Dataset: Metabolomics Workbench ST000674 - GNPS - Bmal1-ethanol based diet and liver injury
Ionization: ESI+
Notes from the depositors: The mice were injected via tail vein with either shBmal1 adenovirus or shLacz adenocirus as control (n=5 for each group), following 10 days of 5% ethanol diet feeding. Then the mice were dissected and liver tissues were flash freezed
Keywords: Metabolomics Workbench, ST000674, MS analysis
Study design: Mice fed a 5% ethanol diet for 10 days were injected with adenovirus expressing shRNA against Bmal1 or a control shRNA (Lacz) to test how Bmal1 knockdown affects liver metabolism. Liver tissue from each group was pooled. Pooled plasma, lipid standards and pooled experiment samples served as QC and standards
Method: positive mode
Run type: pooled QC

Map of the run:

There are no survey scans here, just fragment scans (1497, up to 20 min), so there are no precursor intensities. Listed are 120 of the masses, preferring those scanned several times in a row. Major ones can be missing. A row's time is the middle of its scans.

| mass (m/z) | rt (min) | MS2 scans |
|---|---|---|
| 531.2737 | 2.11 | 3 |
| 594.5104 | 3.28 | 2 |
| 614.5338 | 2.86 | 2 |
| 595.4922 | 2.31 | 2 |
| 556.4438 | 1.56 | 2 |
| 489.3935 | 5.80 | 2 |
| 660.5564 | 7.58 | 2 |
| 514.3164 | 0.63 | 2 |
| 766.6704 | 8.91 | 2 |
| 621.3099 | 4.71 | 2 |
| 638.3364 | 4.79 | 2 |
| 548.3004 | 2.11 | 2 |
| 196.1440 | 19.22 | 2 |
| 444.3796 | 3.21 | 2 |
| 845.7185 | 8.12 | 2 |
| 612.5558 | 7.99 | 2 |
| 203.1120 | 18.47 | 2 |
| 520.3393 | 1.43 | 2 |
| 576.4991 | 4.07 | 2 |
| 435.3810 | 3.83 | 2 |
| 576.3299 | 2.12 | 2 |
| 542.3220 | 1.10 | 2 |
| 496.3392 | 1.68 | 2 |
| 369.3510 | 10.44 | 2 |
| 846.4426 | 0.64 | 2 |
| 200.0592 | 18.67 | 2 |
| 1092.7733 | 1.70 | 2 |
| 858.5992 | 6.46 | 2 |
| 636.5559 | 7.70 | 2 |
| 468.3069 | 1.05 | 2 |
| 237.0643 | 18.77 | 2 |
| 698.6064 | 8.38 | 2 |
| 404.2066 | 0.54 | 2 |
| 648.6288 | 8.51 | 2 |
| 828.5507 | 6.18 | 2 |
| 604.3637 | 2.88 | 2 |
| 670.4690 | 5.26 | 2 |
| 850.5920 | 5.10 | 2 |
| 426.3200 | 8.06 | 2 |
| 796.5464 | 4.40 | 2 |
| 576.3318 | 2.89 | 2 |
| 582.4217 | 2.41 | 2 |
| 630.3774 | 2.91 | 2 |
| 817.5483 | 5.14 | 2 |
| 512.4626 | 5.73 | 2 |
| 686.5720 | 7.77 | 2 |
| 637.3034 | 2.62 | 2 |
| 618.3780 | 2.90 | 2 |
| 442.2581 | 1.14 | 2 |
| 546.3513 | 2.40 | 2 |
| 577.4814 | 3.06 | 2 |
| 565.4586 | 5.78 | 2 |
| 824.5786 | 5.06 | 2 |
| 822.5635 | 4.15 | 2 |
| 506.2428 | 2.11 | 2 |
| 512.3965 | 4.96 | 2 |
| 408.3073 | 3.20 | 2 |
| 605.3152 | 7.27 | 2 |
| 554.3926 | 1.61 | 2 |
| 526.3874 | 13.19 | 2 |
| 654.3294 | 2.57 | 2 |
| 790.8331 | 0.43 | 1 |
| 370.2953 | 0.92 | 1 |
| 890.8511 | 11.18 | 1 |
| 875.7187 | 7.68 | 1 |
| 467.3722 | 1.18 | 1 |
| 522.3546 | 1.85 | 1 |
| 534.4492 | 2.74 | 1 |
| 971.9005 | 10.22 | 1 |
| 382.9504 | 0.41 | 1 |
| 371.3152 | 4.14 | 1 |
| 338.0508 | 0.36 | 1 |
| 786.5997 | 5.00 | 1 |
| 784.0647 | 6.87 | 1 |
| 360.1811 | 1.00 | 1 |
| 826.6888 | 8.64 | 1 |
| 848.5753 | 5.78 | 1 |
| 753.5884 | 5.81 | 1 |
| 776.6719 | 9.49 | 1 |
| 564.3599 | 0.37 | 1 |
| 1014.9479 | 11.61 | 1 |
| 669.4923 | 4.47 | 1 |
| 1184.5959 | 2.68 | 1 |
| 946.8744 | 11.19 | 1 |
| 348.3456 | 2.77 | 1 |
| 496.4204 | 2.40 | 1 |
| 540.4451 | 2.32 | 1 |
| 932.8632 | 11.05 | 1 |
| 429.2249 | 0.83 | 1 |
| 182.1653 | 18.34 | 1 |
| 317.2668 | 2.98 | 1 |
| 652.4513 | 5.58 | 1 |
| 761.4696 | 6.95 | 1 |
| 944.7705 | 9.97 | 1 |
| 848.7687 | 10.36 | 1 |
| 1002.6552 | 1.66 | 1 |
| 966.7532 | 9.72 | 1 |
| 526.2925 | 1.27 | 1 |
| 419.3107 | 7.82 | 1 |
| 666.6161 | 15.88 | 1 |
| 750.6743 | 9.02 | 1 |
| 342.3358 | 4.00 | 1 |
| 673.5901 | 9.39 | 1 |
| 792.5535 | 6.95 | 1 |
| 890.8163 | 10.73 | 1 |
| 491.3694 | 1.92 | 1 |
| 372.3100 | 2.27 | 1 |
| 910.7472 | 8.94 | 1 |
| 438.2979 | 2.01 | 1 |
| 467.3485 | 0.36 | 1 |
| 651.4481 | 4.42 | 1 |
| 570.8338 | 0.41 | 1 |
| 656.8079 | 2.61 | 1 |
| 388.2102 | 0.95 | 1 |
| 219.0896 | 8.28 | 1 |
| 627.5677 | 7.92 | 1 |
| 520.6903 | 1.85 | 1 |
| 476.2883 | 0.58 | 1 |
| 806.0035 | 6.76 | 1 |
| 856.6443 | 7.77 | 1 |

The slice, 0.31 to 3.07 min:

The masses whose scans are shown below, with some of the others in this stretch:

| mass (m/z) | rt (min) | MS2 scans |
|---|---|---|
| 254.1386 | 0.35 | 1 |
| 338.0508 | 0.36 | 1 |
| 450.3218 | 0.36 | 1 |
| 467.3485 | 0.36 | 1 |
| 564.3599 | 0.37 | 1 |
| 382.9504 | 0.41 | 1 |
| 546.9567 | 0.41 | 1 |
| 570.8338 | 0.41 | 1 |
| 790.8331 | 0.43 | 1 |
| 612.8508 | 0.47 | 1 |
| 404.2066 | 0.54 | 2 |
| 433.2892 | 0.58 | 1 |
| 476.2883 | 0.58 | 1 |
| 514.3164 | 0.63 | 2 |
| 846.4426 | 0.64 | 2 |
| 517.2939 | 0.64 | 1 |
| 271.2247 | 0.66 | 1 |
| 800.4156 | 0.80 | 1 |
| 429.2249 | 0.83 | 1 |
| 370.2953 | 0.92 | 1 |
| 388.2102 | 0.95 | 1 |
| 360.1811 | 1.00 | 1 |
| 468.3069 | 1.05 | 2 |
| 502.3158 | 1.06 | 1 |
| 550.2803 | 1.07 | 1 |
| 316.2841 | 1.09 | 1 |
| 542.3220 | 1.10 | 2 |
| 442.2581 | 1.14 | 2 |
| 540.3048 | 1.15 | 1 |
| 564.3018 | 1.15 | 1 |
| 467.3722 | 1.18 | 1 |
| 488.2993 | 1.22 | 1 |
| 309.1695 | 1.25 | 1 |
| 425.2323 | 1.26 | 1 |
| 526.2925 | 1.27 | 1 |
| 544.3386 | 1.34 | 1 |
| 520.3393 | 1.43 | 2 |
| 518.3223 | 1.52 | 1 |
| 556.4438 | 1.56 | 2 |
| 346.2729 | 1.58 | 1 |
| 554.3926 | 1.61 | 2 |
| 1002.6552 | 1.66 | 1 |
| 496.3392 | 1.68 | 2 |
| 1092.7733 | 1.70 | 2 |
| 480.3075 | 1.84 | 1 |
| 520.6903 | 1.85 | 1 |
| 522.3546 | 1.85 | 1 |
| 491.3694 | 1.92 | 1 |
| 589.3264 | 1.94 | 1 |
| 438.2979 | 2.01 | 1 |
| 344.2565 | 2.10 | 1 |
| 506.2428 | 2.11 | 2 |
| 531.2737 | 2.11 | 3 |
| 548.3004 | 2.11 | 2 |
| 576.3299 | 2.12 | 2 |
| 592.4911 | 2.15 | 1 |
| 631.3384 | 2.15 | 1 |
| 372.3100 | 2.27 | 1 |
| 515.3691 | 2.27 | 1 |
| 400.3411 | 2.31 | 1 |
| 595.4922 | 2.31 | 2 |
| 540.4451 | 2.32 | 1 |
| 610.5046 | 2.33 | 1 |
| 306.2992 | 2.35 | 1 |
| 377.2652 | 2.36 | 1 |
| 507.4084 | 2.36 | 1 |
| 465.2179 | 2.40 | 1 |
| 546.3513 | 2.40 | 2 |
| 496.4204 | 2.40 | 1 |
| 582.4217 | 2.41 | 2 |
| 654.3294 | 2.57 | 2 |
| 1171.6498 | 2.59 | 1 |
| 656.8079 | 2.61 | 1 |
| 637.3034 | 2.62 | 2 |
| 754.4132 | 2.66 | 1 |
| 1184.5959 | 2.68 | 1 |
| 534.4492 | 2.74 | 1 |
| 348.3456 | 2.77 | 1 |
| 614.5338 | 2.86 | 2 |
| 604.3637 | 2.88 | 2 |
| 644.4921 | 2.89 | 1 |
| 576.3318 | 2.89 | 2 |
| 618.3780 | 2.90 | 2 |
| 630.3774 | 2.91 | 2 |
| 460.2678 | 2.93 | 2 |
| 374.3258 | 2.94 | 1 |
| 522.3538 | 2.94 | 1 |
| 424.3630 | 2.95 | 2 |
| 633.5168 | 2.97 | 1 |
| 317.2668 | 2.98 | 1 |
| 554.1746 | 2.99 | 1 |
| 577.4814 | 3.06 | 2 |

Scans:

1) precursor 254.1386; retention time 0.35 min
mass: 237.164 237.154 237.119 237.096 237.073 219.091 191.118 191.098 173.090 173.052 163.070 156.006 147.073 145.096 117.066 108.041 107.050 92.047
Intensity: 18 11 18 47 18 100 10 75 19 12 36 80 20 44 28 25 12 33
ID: By mass alone: 117.066 C4H9N2O2+, 107.050 C7H7O+. No formula scored well. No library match.

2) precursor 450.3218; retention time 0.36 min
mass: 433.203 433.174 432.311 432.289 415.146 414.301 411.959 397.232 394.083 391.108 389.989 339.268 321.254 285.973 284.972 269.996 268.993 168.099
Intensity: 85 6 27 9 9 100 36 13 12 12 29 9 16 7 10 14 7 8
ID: Likely glycodeoxycholic acid, CC(CCC(=O)NCC(=O)O)C1CCC2C3CCC4CC(O)CCC4(C)C3CC(O)C12C or a close isomer (C26H43NO5, [M+H]+).

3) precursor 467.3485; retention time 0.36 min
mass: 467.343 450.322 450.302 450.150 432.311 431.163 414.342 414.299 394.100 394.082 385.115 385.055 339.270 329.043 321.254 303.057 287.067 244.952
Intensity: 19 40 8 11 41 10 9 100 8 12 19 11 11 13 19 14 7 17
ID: Comes out with scan 2, and together they fit one molecule, C26H43NO5, as [M+H]+ there and [M+NH4]+ here. The ion is then C26H47N2O5+.

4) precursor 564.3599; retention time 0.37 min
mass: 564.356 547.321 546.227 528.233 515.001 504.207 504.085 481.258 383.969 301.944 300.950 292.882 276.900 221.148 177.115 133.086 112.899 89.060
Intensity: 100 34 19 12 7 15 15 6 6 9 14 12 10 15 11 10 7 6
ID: The ion is C24H54NO13+. A better scan would help confirm this.

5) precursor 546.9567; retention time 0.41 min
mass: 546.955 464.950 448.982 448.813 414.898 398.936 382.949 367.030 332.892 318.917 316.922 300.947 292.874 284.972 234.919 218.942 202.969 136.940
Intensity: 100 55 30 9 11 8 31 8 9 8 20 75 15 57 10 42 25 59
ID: Likely inorganic or metal-containing ion.

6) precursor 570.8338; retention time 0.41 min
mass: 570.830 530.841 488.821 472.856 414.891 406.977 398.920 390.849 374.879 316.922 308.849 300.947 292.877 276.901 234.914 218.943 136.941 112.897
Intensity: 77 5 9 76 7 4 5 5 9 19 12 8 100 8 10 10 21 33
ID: Likely inorganic or metal-containing ion.

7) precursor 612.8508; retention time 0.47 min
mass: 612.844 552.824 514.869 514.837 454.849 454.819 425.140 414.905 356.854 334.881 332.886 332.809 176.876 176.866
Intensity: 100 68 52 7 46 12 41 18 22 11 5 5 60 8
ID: Likely inorganic or metal-containing ion.

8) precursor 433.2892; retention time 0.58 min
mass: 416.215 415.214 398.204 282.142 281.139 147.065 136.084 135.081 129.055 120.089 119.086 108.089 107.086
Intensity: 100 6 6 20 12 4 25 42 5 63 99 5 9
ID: By mass alone: 135.081 C9H11O+, 119.086 C9H11+, 107.086 C8H11+. No formula scored well. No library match.

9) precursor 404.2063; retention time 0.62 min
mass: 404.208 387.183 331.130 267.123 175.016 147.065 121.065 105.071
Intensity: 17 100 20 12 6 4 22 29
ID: Best ion formula, uncertain: C22H30NO6+.

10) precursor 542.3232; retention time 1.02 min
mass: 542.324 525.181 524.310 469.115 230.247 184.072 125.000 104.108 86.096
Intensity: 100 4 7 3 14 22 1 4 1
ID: Lipid: LPC 20:5 (C28H48NO7P, [M+H]+). Double-bond position and branching are not determined.
Peak assignments:
86.096: C5H12N+
104.108: C5H14NO+
125.000: C2H6O4P+
184.072: C5H15NO4P+
230.247: C14H32NO+
542.324: C28H49NO7P+ precursor

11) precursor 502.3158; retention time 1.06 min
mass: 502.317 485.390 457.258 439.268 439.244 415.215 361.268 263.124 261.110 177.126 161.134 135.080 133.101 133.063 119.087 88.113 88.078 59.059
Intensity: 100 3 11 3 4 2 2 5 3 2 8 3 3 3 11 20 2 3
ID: Neutral losses: C2H7N to 457.258. By mass alone: 133.101 C10H13+. No formula scored well. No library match.

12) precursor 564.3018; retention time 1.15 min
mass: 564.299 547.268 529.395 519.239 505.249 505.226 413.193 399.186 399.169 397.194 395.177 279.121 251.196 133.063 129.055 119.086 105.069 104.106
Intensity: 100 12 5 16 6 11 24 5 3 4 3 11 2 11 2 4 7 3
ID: Comes out with scan 10, and the two masses fit one molecule, C28H48NO7P, as [M+H]+ there and [M+Na]+ here. Going by this scan only: By mass alone: 129.055 C6H9O3+, 119.086 C9H11+. No formula scored well. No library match.

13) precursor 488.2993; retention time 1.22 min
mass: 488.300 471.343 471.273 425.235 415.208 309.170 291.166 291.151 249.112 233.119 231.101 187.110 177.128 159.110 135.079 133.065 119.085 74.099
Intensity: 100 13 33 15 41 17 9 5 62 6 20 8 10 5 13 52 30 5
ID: Best ion formula, uncertain: C28H42NO6+.
Peak assignments:
119.085: C9H11+
133.065: C9H9O+
177.128: C12H17O+
231.101: C14H15O3+
249.112: C14H17O4+
309.170: C17H25O5+
471.273: C28H39O6+ loss of NH3
488.300: C28H42NO6+ precursor

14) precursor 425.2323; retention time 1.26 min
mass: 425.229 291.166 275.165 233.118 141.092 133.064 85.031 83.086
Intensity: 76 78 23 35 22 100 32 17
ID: By mass alone: 141.092 C8H13O2+, 83.086 C6H11+. No formula scored well. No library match.

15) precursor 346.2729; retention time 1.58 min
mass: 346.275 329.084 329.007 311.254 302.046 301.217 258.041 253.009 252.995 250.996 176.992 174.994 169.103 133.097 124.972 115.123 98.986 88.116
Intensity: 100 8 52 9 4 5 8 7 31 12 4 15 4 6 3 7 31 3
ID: By mass alone: 133.097 C5H13N2O2+, 115.123 C6H15N2+. No formula scored well. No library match.

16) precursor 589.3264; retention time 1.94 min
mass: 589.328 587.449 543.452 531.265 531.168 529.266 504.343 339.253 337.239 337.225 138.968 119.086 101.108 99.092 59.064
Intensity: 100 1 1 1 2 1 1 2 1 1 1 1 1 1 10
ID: By mass alone: 119.086 C9H11+, 101.108 C5H13N2+, 99.092 C5H11N2+. No formula scored well. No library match.

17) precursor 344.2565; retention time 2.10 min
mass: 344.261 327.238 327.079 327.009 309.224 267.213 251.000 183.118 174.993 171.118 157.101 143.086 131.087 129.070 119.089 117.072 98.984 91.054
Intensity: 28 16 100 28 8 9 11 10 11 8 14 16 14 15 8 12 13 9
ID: By mass alone: 143.086 C11H11+, 129.070 C10H9+, 91.054 C7H7+. No formula scored well. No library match.

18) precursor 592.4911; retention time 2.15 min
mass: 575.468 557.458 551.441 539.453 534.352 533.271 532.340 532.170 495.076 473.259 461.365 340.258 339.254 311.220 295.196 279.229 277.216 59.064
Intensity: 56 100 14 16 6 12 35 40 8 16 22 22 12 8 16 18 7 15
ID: Best ion formula, uncertain: C36H66NO5+.
Peak assignments:
277.216: C18H29O2+
339.254: C20H35O4+
461.365: C29H49O4+
557.458: C36H61O4+ loss of H2O + NH3
575.468: C36H63O5+ loss of NH3

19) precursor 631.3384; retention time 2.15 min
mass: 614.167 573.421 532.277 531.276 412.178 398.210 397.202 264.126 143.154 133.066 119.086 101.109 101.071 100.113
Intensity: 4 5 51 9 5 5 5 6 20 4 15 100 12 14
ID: By mass alone: 119.086 C9H11+, 101.071 C4H9N2O+. No formula scored well. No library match.

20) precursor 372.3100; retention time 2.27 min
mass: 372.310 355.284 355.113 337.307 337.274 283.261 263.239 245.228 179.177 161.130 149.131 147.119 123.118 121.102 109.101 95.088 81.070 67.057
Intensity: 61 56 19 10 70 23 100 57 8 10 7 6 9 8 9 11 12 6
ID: Best ion formula, uncertain: C19H43NNaO4+. This ion alone may not settle the call.

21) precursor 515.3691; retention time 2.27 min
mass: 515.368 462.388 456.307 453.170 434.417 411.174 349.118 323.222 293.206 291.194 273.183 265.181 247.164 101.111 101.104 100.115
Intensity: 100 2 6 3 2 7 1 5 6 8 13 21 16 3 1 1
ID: Best ion formula, uncertain: C30H52NaO5+. A better scan would help confirm this.
Peak assignments:
265.181: C16H25O3+
273.183: C16H26NaO2+
291.194: C16H28NaO3+
323.222: C19H31O4+
515.368: C30H52NaO5+ precursor

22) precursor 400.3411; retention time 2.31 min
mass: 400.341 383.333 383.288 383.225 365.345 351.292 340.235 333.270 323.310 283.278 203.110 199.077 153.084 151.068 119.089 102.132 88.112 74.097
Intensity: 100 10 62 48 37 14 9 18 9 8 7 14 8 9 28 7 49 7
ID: By mass alone: 88.112 C5H14N+, 74.097 C4H12N+. No formula scored well. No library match.

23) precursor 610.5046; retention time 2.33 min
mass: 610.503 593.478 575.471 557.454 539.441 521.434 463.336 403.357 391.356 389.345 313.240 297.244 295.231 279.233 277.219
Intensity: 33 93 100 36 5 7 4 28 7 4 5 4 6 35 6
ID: Likely formula C36H64O6 ([M+NH4]+, ion C36H68NO6+).
Peak assignments:
279.233: C18H31O2+
391.356: C26H47O2+
403.357: C27H47O2+
521.434: C36H57O2+
593.478: C36H65O6+ loss of NH3
610.503: C36H68NO6+ precursor

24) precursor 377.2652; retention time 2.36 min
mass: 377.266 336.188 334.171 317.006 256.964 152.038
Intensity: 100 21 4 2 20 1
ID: Best ion formula, uncertain: C21H38NaO4+. This ion alone may not settle the call.

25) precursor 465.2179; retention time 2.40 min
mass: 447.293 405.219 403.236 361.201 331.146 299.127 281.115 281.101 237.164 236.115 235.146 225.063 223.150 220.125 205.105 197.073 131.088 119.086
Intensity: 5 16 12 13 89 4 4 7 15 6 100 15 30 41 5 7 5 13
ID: By mass alone: 119.086 C9H11+. Candidate ion formulas, none certain: C25H34N2NaO3S+ 0.13. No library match.

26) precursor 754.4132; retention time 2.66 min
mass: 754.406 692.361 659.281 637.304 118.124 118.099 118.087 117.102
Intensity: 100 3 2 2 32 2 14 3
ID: By mass alone: 118.087 C5H12NO2+, 117.102 C5H13N2O+. No formula scored well. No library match.

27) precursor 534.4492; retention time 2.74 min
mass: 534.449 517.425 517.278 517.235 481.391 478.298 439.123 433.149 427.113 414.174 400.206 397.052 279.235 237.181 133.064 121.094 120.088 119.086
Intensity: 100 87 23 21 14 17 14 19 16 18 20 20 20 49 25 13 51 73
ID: Neutral losses: NH3 to 517.425. No formula scored well. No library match.

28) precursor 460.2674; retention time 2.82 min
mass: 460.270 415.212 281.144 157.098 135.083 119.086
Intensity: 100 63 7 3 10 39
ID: Best ion formula, uncertain: C26H38NO6+.
Peak assignments:
119.086: C9H11+
415.212: C24H31O6+ loss of C2H7N
460.270: C26H38NO6+ precursor

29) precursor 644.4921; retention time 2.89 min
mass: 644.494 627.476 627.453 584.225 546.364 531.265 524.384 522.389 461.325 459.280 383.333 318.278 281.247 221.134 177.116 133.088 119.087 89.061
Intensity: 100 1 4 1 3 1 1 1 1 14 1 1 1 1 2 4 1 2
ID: Best ion formula, uncertain: C32H70NO11+.
Peak assignments:
281.247: C18H33O2+
459.280: C20H43O11+
644.494: C32H70NO11+ precursor

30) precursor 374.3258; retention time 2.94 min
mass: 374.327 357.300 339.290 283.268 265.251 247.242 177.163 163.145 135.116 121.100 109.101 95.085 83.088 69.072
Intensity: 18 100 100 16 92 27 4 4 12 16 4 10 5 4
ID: Lipid MG 18:1 (C21H40O4, [M+NH4]+); chains and positions are not fixed.
Peak assignments:
95.085: C7H11+
109.101: C8H13+
121.100: C9H13+
247.242: C18H31+
339.290: C21H39O3+ loss of H2O + NH3
357.300: C21H41O4+ loss of NH3
374.327: C21H44NO4+ precursor

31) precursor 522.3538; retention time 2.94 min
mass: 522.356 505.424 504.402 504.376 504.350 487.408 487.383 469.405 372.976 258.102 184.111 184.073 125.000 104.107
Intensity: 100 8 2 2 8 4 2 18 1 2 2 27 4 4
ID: Level 3: LPC 18:1 | C26H52NO7P | [M+H]+.
Peak assignments:
104.107: C5H14NO+
125.000: C2H6O4P+
184.073: C5H15NO4P+
184.111: C6H19NO3P+
522.356: C26H53NO7P+ precursor

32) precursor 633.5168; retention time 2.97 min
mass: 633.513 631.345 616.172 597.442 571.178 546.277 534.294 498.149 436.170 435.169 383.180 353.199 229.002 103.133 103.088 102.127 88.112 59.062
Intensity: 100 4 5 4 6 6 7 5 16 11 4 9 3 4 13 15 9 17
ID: By mass alone: 102.127 C6H16N+, 88.112 C5H14N+. No formula scored well. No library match.

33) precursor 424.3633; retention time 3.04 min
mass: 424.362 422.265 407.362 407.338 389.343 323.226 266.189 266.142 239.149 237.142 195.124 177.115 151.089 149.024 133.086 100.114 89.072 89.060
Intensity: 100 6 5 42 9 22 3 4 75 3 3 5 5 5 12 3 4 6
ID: Best ion formula, uncertain: C22H50NO6+. The call may need more than this one scan.
Structure candidates for C22H46O6 [M+NH4]+, most likely first:
Laureth-5, CCCCCCCCCCCCOCCOCCOCCOCCOCCO, p=0.39
none of these, p=0.61
Peak assignments:
239.149: C10H23O6+
407.338: C22H47O6+ loss of NH3
424.362: C22H50NO6+ precursor

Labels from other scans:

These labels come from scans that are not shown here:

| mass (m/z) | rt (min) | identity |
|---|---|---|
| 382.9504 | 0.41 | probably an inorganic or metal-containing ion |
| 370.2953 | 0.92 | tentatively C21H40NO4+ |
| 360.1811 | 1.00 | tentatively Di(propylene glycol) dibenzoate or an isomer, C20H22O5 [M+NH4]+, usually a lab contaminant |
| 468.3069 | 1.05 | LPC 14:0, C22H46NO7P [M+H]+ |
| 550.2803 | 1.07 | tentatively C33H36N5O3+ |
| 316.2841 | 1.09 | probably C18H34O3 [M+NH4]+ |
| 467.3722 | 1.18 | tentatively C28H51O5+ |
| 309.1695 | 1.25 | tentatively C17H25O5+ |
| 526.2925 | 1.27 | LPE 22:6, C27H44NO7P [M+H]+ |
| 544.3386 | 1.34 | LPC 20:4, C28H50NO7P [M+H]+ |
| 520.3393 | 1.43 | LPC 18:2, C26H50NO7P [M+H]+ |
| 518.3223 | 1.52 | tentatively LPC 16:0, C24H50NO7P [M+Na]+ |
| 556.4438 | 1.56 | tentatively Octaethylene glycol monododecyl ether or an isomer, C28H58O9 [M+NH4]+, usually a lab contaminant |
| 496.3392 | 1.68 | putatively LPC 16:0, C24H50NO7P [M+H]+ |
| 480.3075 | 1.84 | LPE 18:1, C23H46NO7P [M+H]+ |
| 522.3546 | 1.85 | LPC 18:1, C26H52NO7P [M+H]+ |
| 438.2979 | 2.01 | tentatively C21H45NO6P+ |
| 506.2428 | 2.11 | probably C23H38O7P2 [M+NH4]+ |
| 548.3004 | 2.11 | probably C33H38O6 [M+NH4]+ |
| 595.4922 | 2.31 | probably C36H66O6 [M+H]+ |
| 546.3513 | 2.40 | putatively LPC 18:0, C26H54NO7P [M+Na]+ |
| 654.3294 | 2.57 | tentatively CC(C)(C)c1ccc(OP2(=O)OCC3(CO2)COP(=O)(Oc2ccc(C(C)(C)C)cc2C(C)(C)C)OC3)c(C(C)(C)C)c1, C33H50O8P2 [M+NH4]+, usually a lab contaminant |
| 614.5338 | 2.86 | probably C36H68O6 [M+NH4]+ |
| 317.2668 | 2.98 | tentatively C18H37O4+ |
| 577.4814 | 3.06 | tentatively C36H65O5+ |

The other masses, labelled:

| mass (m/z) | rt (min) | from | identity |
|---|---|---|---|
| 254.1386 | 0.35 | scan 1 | unknown |
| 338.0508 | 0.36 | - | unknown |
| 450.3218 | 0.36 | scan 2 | likely glycodeoxycholic acid or an isomer, C26H43NO5 [M+H]+ |
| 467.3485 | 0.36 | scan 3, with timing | probably [M+NH4]+ of the molecule that gives 450.3218 (likely glycodeoxycholic acid or an isomer) |
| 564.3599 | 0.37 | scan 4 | probably C24H54NO13+ |
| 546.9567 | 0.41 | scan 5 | probably an inorganic or metal-containing ion |
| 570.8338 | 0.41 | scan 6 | probably an inorganic or metal-containing ion |
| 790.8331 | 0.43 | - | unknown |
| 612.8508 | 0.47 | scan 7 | probably an inorganic or metal-containing ion |
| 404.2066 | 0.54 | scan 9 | tentatively C22H30NO6+ |
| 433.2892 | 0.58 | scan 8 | unknown |
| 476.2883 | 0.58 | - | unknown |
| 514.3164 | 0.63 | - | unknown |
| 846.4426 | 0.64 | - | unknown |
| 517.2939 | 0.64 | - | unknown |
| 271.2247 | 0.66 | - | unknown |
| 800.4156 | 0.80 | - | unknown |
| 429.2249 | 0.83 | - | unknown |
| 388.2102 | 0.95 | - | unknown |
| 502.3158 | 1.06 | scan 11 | unknown |
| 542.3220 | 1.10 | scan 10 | LPC 20:5, C28H48NO7P [M+H]+ |
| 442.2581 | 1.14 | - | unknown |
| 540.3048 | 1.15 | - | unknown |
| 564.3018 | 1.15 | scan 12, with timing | probably [M+Na]+ of the molecule that gives 542.3220 (LPC 20:5) |
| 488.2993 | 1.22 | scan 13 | tentatively C28H42NO6+ |
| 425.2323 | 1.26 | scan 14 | unknown |
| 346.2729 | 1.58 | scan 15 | unknown |
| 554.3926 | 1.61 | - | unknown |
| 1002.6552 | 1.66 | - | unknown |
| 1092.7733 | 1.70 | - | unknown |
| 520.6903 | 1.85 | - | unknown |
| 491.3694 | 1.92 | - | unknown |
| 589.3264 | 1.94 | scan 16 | unknown |
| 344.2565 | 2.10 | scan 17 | unknown |
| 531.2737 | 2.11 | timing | probably [M+H]+ of the molecule that gives 548.3004 (C33H38O6) |
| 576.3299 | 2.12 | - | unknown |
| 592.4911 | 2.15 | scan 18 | tentatively C36H66NO5+ |
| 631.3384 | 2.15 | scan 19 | unknown |
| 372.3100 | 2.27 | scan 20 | tentatively C19H43NNaO4+ |
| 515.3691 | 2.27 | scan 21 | tentatively C30H52NaO5+ |
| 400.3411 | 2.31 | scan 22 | unknown |
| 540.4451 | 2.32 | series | probably a PEG-type polymer or detergent, one of a series with steps of C2H4O |
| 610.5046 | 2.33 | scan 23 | probably C36H64O6 [M+NH4]+ |
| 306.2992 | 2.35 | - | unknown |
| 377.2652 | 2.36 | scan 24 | tentatively C21H38NaO4+ |
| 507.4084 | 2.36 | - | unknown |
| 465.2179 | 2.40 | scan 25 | unknown |
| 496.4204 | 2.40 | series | probably a PEG-type polymer or detergent, one of a series with steps of C2H4O |
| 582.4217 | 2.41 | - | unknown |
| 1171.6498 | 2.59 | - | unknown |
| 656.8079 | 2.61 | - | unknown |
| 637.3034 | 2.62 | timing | probably [M+H]+ of the molecule that gives 654.3294 (C33H50O8P2), usually a lab contaminant |
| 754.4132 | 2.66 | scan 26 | unknown |
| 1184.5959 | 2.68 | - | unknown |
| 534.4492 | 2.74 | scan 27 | unknown |
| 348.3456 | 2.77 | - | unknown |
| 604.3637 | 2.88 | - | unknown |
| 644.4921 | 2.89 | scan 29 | tentatively C32H70NO11+ |
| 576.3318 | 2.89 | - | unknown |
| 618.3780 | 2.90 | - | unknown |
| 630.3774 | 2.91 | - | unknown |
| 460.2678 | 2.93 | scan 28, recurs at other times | tentatively C26H38NO6+ (perhaps background, or a peak's tail) |
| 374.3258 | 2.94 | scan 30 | MG 18:1, C21H40O4 [M+NH4]+ |
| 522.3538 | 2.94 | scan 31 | LPC 18:1, C26H52NO7P [M+H]+ |
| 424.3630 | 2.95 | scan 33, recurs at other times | tentatively C22H50NO6+ (perhaps background, or a peak's tail) |
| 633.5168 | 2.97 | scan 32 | unknown |
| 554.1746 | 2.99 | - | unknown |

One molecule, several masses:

- At 0.36 min, 2 masses probably come from one molecule, likely glycodeoxycholic acid or an isomer (C26H43NO5): 450.3218 [M+H]+ and 467.3485 [M+NH4]+.
- At 1.10 min, 2 masses probably come from one molecule, LPC 20:5 (C28H48NO7P): 542.3220 [M+H]+ and 564.3018 [M+Na]+.
- At 2.11 min, 2 masses probably come from one molecule, C33H38O6: 548.3004 [M+NH4]+ and 531.2737 [M+H]+.
- At 2.57 min, 2 masses probably come from one molecule, tentatively CC(C)(C)c1ccc(OP2(=O)OCC3(CO2)COP(=O)(Oc2ccc(C(C)(C)C)cc2C(C)(C)C)OC3)c(C(C)(C)C)c1 (C33H50O8P2), usually a lab contaminant: 654.3294 [M+NH4]+ and 637.3034 [M+H]+.